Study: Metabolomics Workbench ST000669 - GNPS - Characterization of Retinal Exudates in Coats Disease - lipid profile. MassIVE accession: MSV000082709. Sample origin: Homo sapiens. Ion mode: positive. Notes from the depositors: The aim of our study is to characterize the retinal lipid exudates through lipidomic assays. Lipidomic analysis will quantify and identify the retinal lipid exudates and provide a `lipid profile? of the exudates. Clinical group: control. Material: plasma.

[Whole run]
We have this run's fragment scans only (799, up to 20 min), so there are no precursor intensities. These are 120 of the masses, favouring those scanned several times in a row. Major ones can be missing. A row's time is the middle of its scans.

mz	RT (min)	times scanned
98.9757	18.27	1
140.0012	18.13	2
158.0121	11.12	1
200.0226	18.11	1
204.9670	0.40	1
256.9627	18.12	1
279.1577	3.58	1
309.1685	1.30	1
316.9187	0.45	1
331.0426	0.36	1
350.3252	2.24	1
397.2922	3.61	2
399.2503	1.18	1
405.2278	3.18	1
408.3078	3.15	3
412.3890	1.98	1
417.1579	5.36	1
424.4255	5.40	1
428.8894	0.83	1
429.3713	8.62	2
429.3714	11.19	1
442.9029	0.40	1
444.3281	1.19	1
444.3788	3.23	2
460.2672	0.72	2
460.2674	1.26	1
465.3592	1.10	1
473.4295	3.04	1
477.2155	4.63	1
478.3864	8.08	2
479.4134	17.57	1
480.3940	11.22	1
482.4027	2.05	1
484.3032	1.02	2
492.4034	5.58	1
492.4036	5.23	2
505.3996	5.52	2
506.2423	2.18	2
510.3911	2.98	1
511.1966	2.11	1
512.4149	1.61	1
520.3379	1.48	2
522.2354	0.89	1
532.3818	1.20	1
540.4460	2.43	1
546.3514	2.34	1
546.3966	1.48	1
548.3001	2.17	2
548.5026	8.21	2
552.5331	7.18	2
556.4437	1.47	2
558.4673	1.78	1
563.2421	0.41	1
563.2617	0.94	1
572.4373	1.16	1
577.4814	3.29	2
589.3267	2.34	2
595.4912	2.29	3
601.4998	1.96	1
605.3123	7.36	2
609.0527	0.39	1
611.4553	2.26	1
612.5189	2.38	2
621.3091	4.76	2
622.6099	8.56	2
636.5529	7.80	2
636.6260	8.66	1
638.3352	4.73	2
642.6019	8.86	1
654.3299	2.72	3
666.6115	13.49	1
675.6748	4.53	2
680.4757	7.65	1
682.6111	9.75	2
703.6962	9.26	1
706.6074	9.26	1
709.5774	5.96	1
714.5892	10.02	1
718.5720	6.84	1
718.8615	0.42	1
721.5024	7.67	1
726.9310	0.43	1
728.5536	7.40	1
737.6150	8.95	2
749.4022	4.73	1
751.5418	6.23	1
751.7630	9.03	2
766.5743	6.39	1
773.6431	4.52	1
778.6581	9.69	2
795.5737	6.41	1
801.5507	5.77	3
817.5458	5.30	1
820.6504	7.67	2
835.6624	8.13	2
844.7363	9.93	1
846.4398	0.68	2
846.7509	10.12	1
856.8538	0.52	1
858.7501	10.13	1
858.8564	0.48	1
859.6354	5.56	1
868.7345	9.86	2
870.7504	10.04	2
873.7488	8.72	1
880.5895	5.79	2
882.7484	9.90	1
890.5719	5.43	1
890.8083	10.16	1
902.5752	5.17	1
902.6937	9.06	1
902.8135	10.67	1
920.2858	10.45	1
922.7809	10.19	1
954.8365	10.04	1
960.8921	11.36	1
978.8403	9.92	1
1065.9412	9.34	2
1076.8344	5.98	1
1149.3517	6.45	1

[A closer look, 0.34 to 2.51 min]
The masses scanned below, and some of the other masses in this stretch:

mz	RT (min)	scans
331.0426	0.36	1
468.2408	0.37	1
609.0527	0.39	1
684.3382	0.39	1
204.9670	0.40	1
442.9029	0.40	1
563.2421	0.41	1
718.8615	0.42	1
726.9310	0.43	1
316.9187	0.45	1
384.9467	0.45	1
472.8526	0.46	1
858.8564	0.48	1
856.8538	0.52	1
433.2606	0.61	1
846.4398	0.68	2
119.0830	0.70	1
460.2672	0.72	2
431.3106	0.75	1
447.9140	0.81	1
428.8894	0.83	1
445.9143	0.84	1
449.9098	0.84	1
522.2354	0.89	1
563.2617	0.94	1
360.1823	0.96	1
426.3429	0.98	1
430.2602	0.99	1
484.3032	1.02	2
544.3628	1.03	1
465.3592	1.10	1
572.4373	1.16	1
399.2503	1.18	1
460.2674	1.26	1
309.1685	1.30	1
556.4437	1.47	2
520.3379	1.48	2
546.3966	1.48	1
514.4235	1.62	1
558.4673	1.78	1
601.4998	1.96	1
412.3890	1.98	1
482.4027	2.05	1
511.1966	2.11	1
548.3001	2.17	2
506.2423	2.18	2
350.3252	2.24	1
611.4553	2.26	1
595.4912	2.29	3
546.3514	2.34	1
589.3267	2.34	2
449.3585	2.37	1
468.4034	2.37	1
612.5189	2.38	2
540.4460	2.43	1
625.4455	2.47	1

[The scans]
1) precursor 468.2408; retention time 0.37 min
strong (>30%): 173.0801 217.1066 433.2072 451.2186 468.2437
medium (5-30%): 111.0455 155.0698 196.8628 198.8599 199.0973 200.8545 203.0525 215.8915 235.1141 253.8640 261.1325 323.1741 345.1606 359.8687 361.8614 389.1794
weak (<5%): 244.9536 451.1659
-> Ion C20H38NO11+, likely [M+NH4]+ of C20H34O11; structure open. (p = 0.90). Class: Carboxylic acids and derivatives.
Fragment ions: 468.2437: C20H38NO11+ precursor; 451.2186: C20H35O11+ (NH3 lost); 433.2072: C20H33O10+ (H2O + NH3 lost); 389.1794: C18H29O9+; 323.1741: C17H25NO5+•; 261.1325: C12H21O6+; 217.1066: C10H17O5+; 199.0973: C10H15O4+; 173.0801: C8H13O4+; 155.0698: C8H11O3+
Structure candidates for C20H34O11 [M+NH4]+, most likely first: 0.11 O=C(O)CCCCC(=O)OCCOCCOC(=O)CCCCC(=O)OCCOCCO (in silico); 0.89 other

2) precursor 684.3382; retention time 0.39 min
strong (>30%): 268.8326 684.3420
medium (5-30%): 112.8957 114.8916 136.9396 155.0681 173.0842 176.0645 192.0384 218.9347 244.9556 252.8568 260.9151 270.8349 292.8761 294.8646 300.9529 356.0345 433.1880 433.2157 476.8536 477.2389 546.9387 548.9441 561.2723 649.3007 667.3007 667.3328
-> Composition C30H54NO16+; not identified further. A better scan would help confirm this.

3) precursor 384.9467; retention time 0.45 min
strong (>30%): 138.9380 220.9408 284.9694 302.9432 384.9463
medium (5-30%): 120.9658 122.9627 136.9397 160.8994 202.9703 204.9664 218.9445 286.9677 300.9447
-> Reads as inorganic or metal-containing ion. (p = 0.80)

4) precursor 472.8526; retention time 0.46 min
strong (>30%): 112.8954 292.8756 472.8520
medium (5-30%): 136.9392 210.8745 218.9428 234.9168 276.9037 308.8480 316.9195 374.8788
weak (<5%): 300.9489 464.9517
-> Reads as inorganic or metal-containing ion. (p = 0.80)

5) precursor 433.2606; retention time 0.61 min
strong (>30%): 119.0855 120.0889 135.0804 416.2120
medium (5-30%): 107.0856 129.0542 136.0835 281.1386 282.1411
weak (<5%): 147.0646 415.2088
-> Small ions: 119.0855 C9H11+, 107.0856 C8H11+. Formula: undetermined. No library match.

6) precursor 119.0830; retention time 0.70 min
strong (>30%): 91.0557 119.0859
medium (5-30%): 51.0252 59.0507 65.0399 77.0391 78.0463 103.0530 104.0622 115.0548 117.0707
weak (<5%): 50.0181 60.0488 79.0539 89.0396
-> Formula: undetermined. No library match.

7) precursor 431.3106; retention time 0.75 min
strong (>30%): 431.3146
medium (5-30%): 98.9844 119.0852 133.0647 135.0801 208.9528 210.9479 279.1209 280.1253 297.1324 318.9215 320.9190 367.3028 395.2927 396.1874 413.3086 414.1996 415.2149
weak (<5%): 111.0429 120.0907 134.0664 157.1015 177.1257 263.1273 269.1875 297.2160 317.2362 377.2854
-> Losses from the precursor: 2 H2O to 395.2927. Small ions: 157.1015 C12H13+, 119.0852 C9H11+. Formula: undetermined. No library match.

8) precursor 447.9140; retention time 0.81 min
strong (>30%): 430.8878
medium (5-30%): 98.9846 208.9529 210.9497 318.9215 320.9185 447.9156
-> Reads as inorganic or metal-containing ion. (p = 0.80)

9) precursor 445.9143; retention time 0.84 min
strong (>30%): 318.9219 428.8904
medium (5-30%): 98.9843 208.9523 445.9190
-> Likely Tris(1,3-dichloro-2-propyl) phosphate, O=P(OC(CCl)CCl)(OC(CCl)CCl)OC(CCl)CCl (C9H15Cl6O4P, [M+NH4]+). (p = 0.74).
Fragment ions: 445.9190: C9H19Cl6NO4P+ precursor; 428.8904: C9H16Cl6O4P+ (NH3 lost); 208.9523: C3H8Cl2O4P+
Structure candidates for C9H15Cl6O4P [M+NH4]+, most likely first: 0.74 Tris(1,3-dichloro-2-propyl) phosphate, O=P(OC(CCl)CCl)(OC(CCl)CCl)OC(CCl)CCl; 0.07 tris(2,3-dichloropropyl) phosphate, O=P(OCC(Cl)CCl)(OCC(Cl)CCl)OCC(Cl)CCl; 0.19 other

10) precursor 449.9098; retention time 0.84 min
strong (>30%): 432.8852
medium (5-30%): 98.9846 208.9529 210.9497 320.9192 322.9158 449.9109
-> Reads as inorganic or metal-containing ion. (p = 0.80)

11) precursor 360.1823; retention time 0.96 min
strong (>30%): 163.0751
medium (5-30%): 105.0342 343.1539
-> Tentatively Di(propylene glycol) dibenzoate, CC(COCC(C)OC(=O)c1ccccc1)OC(=O)c1ccccc1 or a related isomer (C20H22O5, [M+NH4]+). (p = 0.58).
Fragment ions: 343.1539: C20H23O5+ (NH3 lost); 163.0751: C10H11O2+ (C10H15NO3 lost); 105.0342: C7H5O+
Structure candidates for C20H22O5 [M+NH4]+, most likely first: 0.40 Di(propylene glycol) dibenzoate, CC(COCC(C)OC(=O)c1ccccc1)OC(=O)c1ccccc1; 0.08 3-(3-benzoyloxypropoxy)propyl benzoate, O=C(OCCCOCCCOC(=O)c1ccccc1)c1ccccc1; 0.04 2-(2-benzoyloxypropoxy)propyl benzoate, CC(COC(=O)c1ccccc1)OCC(C)OC(=O)c1ccccc1; 0.03 2-(1-benzoyloxypropan-2-yloxy)propyl benzoate, CC(COC(=O)c1ccccc1)OC(C)COC(=O)c1ccccc1; 0.45 other

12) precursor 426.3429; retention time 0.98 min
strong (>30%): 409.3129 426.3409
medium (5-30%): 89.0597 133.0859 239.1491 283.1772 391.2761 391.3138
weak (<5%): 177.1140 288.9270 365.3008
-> Tentatively CCCCCCCCCOCCOCCOCCOCCOCCOCCO (C21H44O7, [M+NH4]+). (p = 0.50). Class: Organooxygen compounds.
Fragment ions: 426.3409: C21H48NO7+ precursor; 409.3129: C21H45O7+ (NH3 lost); 239.1491: C10H23O6+ (C11H25NO lost); 133.0859: C6H13O3+; 89.0597: C4H9O2+
Structure candidates for C21H44O7 [M+NH4]+, most likely first: 0.50 CCCCCCCCCOCCOCCOCCOCCOCCOCCO; 0.50 other

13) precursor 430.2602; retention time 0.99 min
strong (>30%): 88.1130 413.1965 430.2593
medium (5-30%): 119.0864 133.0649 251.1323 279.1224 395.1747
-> Small ions: 119.0864 C9H11+, 88.1130 C5H14N+. Formula: undetermined. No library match.

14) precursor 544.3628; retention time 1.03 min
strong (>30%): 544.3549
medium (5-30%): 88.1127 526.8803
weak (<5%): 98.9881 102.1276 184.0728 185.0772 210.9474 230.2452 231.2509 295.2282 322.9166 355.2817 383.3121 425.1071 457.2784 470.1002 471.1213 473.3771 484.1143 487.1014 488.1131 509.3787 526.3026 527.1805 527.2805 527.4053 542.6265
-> Small ions: 102.1276 C6H16N+, 88.1127 C5H14N+. Formula: undetermined. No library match.

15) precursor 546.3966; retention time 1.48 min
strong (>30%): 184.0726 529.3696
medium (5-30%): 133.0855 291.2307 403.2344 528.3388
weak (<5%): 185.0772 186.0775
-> Losses from the precursor: NH3 to 529.3696. Formula: undetermined. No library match.

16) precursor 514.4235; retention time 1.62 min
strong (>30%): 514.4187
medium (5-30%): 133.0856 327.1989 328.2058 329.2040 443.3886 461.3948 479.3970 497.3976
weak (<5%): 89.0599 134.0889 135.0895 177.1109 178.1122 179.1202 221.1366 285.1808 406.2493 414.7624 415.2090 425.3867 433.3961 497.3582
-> Losses from the precursor: NH3 to 497.3976. Small ions: 89.0599 C4H9O2+. Possible markers: 89.0599 (polyethylene glycol unit). Formula: undetermined. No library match.

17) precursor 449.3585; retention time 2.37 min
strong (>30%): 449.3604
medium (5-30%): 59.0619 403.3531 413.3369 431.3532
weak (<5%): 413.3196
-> Losses from the precursor: 2 H2O to 413.3369, CH2O2 to 403.3531. Formula: undetermined. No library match.

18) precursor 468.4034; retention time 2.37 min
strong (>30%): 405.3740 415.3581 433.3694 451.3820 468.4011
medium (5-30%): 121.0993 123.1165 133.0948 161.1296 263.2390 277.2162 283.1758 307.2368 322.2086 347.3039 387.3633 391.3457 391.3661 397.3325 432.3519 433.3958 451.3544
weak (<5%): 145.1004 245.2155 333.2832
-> Losses from the precursor: H2O + NH3 to 433.3694. Formula candidates: C28H54NO4+ 0.62. Top candidate: [M+H]+ of C28H53NO4. Under C28H54NO4+: assigned product ions: 433.3694 C28H49O3+, 415.3581 C28H47O2+, 405.3740 C27H49O2+, 397.3325 C24H45O4+, 387.3633 C27H47O+, 145.1004 C11H13+, 123.1165 C9H15+. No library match.

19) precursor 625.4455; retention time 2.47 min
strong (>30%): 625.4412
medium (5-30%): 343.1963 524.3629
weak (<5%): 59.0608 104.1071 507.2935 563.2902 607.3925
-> Small ions: 104.1071 C5H14NO+, 59.0608 C2H7N2+. Formula: undetermined. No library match.

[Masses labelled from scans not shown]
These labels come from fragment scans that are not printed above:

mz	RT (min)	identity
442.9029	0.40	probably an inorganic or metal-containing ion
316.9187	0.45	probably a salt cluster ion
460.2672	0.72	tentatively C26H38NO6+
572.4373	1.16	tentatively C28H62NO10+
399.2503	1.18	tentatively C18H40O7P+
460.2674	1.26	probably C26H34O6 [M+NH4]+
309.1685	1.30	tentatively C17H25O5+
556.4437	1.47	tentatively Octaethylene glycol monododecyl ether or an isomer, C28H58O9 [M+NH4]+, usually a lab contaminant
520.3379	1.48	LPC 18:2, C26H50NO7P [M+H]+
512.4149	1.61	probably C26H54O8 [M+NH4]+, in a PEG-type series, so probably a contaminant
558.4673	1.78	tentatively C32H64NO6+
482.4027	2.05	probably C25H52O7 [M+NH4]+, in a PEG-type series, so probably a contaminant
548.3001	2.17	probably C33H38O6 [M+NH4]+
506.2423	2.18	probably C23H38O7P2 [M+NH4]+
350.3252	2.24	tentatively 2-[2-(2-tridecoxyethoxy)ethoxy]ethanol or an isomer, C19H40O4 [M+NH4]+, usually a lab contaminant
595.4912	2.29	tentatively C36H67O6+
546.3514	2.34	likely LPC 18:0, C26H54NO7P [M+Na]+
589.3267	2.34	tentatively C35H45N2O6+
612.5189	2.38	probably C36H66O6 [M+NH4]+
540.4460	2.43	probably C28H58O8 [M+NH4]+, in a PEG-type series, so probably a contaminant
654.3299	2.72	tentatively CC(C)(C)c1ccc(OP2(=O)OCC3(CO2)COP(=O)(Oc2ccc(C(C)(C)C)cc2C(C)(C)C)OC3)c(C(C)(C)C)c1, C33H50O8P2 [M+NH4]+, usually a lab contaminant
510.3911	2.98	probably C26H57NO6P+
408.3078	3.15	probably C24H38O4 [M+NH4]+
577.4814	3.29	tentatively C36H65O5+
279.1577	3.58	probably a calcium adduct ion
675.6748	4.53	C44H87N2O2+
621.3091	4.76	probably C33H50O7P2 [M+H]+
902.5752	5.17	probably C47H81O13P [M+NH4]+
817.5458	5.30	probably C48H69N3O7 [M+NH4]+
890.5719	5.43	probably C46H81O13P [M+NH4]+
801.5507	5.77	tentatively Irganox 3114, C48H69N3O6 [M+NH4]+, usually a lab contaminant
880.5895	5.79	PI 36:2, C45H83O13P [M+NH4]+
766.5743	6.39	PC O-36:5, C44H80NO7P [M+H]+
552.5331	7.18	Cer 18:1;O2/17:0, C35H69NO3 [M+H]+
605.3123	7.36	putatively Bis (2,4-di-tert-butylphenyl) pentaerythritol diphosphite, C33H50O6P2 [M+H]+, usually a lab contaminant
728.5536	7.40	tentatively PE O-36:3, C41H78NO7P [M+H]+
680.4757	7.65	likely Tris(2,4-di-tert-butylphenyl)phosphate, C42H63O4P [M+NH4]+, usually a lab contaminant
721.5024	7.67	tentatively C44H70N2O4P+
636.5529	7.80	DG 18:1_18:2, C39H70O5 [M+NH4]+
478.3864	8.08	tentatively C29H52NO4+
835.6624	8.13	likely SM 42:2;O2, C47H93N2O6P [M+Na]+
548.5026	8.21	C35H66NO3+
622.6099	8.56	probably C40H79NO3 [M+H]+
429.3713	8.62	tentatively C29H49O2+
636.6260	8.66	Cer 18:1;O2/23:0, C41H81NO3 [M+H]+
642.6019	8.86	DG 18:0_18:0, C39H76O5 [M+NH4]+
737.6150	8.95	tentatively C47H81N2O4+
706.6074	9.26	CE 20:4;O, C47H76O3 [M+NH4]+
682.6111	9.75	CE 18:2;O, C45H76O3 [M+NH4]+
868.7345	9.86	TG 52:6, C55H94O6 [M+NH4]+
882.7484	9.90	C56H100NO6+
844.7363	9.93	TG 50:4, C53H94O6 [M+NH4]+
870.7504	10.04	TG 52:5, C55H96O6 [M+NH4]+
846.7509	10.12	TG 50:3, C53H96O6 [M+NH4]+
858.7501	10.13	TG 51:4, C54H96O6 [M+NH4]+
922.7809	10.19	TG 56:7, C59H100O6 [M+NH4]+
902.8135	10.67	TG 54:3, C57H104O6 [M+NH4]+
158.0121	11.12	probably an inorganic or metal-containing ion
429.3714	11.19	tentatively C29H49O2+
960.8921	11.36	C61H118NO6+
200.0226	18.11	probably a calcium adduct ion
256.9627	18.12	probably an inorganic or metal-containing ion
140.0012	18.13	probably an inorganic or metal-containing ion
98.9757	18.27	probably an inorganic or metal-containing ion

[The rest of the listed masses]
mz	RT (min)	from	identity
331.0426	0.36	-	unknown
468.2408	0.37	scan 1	probably C20H34O11 [M+NH4]+
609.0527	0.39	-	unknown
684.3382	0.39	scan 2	probably C30H54NO16+
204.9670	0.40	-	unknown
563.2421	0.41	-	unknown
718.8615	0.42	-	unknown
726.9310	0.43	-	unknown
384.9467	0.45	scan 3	probably an inorganic or metal-containing ion
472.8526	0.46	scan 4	probably an inorganic or metal-containing ion
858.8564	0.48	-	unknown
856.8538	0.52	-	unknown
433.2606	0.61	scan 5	unknown
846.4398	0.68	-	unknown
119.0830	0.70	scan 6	unknown
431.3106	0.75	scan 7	unknown
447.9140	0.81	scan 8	probably an inorganic or metal-containing ion
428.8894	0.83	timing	probably [M+H]+ of the molecule that gives 445.9143 (likely Tris(1,3-dichloro-2-propyl) phosphate), usually a lab contaminant
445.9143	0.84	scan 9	likely Tris(1,3-dichloro-2-propyl) phosphate, C9H15Cl6O4P [M+NH4]+, usually a lab contaminant
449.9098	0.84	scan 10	probably an inorganic or metal-containing ion
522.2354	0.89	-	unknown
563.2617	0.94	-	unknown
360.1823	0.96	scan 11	tentatively Di(propylene glycol) dibenzoate or an isomer, C20H22O5 [M+NH4]+, usually a lab contaminant
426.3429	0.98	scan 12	tentatively CCCCCCCCCOCCOCCOCCOCCOCCOCCO, C21H44O7 [M+NH4]+, usually a lab contaminant
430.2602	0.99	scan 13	unknown
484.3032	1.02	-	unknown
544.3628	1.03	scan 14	unknown
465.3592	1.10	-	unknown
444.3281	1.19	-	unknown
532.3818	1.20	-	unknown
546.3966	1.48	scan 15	unknown
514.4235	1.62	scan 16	unknown
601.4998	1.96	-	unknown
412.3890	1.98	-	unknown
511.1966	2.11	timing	probably [M+Na]+ of the molecule that gives 506.2423 (C23H38O7P2)
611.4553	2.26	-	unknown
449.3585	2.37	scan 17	unknown
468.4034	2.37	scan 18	unknown
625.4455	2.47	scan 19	unknown
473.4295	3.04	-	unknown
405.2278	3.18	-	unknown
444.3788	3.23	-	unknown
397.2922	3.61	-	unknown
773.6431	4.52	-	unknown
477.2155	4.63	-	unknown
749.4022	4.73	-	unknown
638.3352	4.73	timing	probably [M+NH4]+ of the molecule that gives 621.3091 (C33H50O7P2)
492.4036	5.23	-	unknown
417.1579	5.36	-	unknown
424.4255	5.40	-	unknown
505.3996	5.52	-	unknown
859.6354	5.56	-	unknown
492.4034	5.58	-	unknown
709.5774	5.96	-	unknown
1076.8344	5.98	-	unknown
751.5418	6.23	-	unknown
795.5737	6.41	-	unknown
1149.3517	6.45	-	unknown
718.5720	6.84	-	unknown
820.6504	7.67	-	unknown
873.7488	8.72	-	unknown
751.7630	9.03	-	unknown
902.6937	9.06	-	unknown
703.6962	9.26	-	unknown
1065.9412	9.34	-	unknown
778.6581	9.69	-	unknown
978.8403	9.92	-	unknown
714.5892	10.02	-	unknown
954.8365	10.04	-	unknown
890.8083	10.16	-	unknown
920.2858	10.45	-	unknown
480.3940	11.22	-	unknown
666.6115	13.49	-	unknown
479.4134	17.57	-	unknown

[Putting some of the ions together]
- At 0.84 min, 2 masses probably come from one molecule, likely Tris(1,3-dichloro-2-propyl) phosphate (C9H15Cl6O4P), usually a lab contaminant: 445.9143 [M+NH4]+ and 428.8894 [M+H]+.
- At 2.18 min, 2 masses probably come from one molecule, C23H38O7P2: 506.2423 [M+NH4]+ and 511.1966 [M+Na]+.
- At 4.76 min, 2 masses probably come from one molecule, C33H50O7P2: 621.3091 [M+H]+ and 638.3352 [M+NH4]+.